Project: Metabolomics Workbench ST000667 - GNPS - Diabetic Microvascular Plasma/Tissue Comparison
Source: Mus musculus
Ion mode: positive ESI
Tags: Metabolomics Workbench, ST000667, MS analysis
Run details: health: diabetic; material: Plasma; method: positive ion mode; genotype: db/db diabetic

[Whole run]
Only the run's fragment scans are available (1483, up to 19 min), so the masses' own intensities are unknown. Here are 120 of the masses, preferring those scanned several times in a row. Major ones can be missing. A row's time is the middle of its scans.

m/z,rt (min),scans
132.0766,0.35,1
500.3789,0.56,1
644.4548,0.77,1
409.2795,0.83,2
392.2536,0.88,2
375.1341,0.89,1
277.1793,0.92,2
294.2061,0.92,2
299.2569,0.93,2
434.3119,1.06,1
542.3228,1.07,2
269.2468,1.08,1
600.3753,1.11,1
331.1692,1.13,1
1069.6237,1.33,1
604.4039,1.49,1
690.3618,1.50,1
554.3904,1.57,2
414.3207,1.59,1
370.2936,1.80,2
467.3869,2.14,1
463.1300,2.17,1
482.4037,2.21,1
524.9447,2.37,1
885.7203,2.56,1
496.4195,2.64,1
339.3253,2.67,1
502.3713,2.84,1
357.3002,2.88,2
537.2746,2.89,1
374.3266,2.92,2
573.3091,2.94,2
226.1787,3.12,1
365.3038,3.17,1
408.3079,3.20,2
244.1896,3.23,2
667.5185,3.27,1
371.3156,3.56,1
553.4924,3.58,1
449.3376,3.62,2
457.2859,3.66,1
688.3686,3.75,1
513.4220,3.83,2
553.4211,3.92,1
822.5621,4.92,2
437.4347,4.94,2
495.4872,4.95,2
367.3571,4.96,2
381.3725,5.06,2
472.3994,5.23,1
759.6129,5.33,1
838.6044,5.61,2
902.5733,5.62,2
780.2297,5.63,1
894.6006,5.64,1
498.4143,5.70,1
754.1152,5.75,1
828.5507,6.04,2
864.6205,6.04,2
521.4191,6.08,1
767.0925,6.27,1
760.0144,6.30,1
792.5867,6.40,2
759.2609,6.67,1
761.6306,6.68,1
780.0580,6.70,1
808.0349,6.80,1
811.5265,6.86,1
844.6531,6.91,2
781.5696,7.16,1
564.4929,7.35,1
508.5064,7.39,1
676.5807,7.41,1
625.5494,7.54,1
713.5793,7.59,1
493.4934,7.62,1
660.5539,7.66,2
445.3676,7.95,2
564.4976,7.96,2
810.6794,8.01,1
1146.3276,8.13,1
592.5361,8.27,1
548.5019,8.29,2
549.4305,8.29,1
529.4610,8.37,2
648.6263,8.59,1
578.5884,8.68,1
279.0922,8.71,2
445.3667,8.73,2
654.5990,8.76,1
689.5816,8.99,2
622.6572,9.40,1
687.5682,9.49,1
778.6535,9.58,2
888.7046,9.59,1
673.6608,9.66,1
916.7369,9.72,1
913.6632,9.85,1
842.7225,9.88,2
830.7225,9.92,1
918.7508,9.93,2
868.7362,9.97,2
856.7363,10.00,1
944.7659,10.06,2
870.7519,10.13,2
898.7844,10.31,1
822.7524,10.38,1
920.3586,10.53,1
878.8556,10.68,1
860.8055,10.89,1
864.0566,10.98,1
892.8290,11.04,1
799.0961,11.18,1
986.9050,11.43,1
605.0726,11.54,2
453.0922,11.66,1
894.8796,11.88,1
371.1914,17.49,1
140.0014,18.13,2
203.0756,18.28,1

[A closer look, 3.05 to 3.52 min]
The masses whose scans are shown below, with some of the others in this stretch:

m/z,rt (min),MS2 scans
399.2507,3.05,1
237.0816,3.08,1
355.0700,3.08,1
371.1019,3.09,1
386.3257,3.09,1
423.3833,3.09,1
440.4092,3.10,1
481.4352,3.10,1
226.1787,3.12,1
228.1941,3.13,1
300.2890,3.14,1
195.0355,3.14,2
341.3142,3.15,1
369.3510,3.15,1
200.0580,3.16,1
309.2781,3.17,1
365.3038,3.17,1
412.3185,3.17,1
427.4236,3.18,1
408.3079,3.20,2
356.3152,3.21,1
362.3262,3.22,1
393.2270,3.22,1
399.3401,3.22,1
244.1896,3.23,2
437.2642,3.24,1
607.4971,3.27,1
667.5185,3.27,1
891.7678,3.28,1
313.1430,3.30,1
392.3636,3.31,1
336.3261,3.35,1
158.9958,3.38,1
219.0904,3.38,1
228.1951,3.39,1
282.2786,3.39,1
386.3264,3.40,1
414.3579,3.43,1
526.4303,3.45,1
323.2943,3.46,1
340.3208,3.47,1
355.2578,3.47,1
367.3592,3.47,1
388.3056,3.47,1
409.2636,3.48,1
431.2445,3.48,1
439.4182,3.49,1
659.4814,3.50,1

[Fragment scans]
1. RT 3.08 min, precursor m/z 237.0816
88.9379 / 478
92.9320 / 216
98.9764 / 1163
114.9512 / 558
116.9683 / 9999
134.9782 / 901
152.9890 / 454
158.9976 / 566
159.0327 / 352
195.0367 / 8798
Reads as inorganic or metal-containing ion.

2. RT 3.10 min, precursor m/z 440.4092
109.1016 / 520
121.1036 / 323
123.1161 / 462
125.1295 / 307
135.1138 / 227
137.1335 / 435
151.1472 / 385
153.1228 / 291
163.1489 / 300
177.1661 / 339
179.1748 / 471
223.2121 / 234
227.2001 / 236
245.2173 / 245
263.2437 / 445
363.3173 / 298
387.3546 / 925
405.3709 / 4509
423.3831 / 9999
Likely formula C27H50O3 ([M+NH4]+, ion C27H54NO3+).
Ranked candidates for C27H50O3 [M+NH4]+:
  5% 3-docosylidene-5-(hydroxymethyl)oxolan-2-one, CCCCCCCCCCCCCCCCCCCCCC=C1CC(CO)OC1=O
  4% CCCCCCCCC=CCCCCCCCCCCCCC1C(=O)OC(C)C1O (in silico)
  3% 24-(oxetan-3-ylidene)tetracosanoic acid, O=C(O)CCCCCCCCCCCCCCCCCCCCCCC=C1COC1
  3% O=C1CCCCCCCCCCCCCCCCCCCCCC(=O)OCCCC1 (in silico)
  85% other
Assigned peaks:
  423.3831 C27H51O3+ (NH3 lost)
  405.3709 C27H49O2+ (H2O + NH3 lost)
  137.1335 C10H17+
  123.1161 C9H15+
  109.1016 C8H13+

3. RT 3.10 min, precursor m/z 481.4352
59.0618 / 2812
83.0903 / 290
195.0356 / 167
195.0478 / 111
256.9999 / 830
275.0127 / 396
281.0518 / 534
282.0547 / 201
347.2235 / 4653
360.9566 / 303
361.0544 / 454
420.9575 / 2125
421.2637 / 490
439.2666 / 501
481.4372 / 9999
The ion is C29H57N2O3+. Another ion of the same compound would help confirm this.

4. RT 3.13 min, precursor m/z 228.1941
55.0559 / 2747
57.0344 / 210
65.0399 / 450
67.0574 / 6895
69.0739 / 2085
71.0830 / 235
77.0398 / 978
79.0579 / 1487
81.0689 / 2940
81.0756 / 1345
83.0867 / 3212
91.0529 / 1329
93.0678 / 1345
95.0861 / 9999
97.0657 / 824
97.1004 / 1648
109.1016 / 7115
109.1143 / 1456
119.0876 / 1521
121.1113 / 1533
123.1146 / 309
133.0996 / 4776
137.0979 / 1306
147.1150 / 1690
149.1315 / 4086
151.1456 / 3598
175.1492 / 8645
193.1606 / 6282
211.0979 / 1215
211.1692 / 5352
Neutral losses: NH3 to 211.1692. Ranked ion formulas (unconfirmed): C13H26NO2+ 0.59. If right, neutral C13H25NO2, [M+H]+. Under C13H26NO2+: fragments: 211.1692 C13H23O2+, 175.1492 C13H19+, 149.1315 C11H17+, 109.1016 C8H13+, 97.1004 C7H13+, 97.0657 C6H9O+, 95.0861 C7H11+, 81.0689 C6H9+.

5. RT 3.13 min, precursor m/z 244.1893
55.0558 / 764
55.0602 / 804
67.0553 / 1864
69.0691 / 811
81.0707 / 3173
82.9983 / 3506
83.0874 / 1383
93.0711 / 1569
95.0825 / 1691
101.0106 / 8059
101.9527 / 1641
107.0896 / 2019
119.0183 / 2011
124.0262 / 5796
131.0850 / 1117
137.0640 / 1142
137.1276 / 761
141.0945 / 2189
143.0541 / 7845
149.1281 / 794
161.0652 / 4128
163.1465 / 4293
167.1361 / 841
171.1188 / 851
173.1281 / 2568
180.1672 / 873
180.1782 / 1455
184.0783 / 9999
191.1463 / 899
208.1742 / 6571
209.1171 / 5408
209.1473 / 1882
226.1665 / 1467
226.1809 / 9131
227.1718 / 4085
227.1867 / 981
Small ions: 69.0691 C5H9+.

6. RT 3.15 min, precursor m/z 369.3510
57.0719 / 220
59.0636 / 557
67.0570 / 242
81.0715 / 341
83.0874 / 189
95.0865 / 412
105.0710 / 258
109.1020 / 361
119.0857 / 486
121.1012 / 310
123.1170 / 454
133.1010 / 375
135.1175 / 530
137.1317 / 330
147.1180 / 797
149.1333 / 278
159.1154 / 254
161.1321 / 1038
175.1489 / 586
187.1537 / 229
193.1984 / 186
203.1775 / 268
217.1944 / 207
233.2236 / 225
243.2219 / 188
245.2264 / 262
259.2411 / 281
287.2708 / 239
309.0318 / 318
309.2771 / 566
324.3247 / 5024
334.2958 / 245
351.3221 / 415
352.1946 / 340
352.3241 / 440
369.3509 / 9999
Small ions: 161.1321 C12H17+, 149.1333 C11H17+, 137.1317 C10H17+, 135.1175 C10H15+, 133.1010 C10H13+, 123.1170 C9H15+, 121.1012 C9H13+, 119.0857 C9H11+, 109.1020 C8H13+, 95.0865 C7H11+.

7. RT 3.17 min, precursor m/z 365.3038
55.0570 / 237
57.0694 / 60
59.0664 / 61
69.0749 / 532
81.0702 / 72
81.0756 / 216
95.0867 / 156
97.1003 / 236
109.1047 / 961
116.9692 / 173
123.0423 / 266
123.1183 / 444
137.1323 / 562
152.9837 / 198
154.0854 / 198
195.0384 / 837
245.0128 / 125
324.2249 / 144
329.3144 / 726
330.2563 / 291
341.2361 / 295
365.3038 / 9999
Small ions: 137.1323 C10H17+, 97.1003 C7H13+, 81.0702 C6H9+, 57.0694 C4H9+.

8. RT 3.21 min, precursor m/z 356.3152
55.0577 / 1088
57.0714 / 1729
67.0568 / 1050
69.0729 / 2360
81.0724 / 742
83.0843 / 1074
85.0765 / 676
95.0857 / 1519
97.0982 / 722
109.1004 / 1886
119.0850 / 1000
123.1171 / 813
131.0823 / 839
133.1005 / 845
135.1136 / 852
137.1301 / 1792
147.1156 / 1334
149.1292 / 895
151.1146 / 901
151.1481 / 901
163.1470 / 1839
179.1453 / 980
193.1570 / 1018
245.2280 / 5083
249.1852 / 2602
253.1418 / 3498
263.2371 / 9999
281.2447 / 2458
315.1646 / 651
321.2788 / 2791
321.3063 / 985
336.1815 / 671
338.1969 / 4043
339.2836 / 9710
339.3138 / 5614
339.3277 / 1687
Neutral losses: H2O + NH3 to 321.2788. Small ions: 151.1481 C11H19+, 133.1005 C10H13+, 123.1171 C9H15+, 119.0850 C9H11+, 109.1004 C8H13+, 95.0857 C7H11+, 85.0765 C4H9N2+.

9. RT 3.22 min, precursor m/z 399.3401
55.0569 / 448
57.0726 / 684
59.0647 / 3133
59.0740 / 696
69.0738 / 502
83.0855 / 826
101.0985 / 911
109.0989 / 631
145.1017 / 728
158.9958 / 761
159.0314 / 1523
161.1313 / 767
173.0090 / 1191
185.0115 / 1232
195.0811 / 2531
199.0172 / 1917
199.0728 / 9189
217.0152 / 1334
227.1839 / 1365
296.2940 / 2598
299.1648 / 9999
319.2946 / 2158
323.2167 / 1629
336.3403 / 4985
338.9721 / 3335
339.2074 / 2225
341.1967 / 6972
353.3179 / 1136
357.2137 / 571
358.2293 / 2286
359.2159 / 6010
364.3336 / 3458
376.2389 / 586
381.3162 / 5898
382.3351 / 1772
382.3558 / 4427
Small ions: 173.0090 C6H5O6+, 145.1017 C11H13+, 83.0855 C6H11+.

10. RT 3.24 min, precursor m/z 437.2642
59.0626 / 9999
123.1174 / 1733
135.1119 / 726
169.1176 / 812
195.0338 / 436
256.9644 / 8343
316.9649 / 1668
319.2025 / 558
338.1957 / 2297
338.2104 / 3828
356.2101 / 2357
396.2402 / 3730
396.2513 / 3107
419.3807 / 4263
Small ions: 135.1119 C5H15N2O2+, 123.1174 C9H15+.

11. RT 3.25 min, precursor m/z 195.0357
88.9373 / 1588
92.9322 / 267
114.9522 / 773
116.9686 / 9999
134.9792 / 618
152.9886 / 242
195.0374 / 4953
Reads as inorganic or metal-containing ion.

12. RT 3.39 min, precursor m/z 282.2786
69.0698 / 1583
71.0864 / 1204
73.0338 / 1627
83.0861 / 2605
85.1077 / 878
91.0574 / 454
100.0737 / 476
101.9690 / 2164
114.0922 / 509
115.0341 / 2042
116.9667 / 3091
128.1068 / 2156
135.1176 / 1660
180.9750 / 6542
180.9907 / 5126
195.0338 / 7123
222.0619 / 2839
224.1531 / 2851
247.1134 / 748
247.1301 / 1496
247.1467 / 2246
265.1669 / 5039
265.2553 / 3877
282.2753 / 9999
Small ions: 114.0922 C6H12NO+, 83.0861 C6H11+, 71.0864 C5H11+, 69.0698 C5H9+.

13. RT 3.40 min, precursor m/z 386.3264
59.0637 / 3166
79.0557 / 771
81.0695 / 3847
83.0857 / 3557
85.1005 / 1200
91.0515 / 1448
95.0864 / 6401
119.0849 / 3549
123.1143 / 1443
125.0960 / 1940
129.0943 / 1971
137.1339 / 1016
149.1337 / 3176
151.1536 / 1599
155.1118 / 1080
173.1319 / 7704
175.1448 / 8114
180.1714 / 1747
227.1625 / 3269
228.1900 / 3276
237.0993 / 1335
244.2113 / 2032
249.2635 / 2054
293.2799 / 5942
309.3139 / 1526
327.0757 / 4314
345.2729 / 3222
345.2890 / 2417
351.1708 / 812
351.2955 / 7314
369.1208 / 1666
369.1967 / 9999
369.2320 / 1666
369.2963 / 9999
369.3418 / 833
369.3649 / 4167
Small ions: 119.0849 C9H11+, 95.0864 C7H11+, 85.1005 C6H13+, 83.0857 C6H11+, 81.0695 C6H9+.

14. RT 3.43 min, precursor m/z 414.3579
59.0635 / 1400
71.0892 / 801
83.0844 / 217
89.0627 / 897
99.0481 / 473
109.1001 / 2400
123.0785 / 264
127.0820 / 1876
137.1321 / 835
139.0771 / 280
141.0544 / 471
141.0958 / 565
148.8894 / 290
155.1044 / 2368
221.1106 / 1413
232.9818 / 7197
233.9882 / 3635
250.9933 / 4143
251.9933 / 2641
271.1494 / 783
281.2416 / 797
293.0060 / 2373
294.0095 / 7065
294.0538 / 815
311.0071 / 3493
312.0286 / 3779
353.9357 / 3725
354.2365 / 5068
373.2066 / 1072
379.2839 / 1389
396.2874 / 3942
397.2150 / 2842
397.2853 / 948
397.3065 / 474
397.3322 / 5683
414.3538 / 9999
Neutral losses: NH3 to 397.3322. Small ions: 137.1321 C10H17+.

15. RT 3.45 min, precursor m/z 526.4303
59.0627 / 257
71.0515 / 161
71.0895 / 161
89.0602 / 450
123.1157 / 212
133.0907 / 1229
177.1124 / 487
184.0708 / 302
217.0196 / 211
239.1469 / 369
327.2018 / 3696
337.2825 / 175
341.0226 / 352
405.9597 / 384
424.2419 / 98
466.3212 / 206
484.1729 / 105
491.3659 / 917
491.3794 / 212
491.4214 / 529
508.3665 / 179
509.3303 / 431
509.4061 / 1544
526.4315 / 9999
Neutral losses: NH3 to 509.4061. Small ions: 89.0602 C4H9O2+.

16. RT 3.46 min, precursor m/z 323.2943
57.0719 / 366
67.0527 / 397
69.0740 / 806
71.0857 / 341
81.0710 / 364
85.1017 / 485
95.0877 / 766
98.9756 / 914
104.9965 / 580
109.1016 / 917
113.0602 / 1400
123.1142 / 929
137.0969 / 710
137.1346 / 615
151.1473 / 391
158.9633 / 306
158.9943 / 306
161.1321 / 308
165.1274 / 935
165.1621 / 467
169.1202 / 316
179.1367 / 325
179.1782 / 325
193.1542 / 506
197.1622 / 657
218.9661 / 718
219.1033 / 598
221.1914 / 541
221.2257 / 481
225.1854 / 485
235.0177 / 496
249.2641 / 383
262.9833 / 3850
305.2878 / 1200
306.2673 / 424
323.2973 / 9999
Neutral losses: NH3 to 306.2673. Small ions: 137.0969 C9H13O+, 113.0602 C6H9O2+, 109.1016 C8H13+, 85.1017 C6H13+, 71.0857 C5H11+.

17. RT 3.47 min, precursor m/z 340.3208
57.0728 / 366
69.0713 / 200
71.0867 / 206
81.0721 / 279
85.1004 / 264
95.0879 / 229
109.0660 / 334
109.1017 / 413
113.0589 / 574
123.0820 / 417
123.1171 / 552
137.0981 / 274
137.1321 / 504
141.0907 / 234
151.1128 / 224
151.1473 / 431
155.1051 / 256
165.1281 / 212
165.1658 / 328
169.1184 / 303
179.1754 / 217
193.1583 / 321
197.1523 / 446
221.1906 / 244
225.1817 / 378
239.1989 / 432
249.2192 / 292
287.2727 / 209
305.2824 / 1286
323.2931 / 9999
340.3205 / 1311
The ion is C21H42NO2+.
Assigned peaks:
  340.3205 C21H42NO2+ (precursor)
  323.2931 C21H39O2+ (NH3 lost)
  305.2824 C21H37O+ (H2O + NH3 lost)
  151.1473 C11H19+
  137.1321 C10H17+
  123.1171 C9H15+
  113.0589 C6H9O2+
  109.1017 C8H13+

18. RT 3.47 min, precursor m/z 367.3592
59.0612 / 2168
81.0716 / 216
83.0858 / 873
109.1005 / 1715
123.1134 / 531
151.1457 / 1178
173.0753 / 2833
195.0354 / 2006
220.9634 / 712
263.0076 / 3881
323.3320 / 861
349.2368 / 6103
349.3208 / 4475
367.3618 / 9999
Small ions: 109.1005 C8H13+, 83.0858 C6H11+, 59.0612 C2H7N2+.

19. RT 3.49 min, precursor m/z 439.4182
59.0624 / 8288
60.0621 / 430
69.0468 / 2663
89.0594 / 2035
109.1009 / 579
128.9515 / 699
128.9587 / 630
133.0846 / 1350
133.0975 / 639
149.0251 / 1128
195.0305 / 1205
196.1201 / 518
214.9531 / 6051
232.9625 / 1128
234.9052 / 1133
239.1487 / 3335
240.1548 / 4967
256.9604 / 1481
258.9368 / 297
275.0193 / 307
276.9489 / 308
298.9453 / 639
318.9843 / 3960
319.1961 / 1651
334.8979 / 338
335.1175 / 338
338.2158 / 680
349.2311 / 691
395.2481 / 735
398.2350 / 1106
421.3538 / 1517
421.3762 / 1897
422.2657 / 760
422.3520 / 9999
Small ions: 109.1009 C8H13+, 89.0594 C4H9O2+. Commonly read as 89.0594 (polyethylene glycol unit), though other structures fit.

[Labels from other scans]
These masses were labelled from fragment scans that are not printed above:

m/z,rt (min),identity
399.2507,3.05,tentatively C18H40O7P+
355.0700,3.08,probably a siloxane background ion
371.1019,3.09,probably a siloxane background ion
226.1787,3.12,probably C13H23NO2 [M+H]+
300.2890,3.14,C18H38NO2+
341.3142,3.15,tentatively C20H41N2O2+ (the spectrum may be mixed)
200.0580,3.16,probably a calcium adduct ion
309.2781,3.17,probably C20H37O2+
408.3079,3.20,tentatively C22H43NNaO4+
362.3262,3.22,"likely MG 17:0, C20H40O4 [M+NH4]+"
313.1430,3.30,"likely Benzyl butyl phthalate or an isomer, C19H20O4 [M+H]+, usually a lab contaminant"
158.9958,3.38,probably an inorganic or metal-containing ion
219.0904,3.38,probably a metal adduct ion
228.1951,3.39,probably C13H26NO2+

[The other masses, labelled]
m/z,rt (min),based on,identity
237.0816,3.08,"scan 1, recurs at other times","probably an inorganic or metal-containing ion (perhaps background, or a peak's tail)"
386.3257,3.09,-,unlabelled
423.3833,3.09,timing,probably [M+H]+ of the molecule that gives 440.4092 (C27H50O3)
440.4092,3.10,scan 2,probably C27H50O3 [M+NH4]+
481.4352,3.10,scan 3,probably C29H57N2O3+
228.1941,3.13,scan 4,unlabelled
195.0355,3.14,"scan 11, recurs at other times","probably an inorganic or metal-containing ion (perhaps background, or a peak's tail)"
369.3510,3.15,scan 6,unlabelled
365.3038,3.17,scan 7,unlabelled
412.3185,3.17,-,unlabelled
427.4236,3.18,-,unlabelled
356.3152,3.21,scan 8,unlabelled
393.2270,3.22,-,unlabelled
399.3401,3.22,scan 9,unlabelled
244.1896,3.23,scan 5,unlabelled
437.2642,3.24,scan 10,unlabelled
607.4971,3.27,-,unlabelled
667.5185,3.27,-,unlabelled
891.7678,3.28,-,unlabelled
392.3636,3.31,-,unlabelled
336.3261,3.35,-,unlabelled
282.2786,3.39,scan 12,unlabelled
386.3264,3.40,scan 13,unlabelled
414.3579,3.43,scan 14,unlabelled
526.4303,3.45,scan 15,unlabelled
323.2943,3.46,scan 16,unlabelled
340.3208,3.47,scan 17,C21H42NO2+
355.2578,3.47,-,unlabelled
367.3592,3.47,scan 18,unlabelled
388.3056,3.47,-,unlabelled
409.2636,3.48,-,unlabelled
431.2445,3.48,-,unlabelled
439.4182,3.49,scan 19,unlabelled
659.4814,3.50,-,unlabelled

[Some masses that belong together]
- At 3.10 min, 2 masses probably come from one molecule, C27H50O3: 440.4092 [M+NH4]+ and 423.3833 [M+H]+.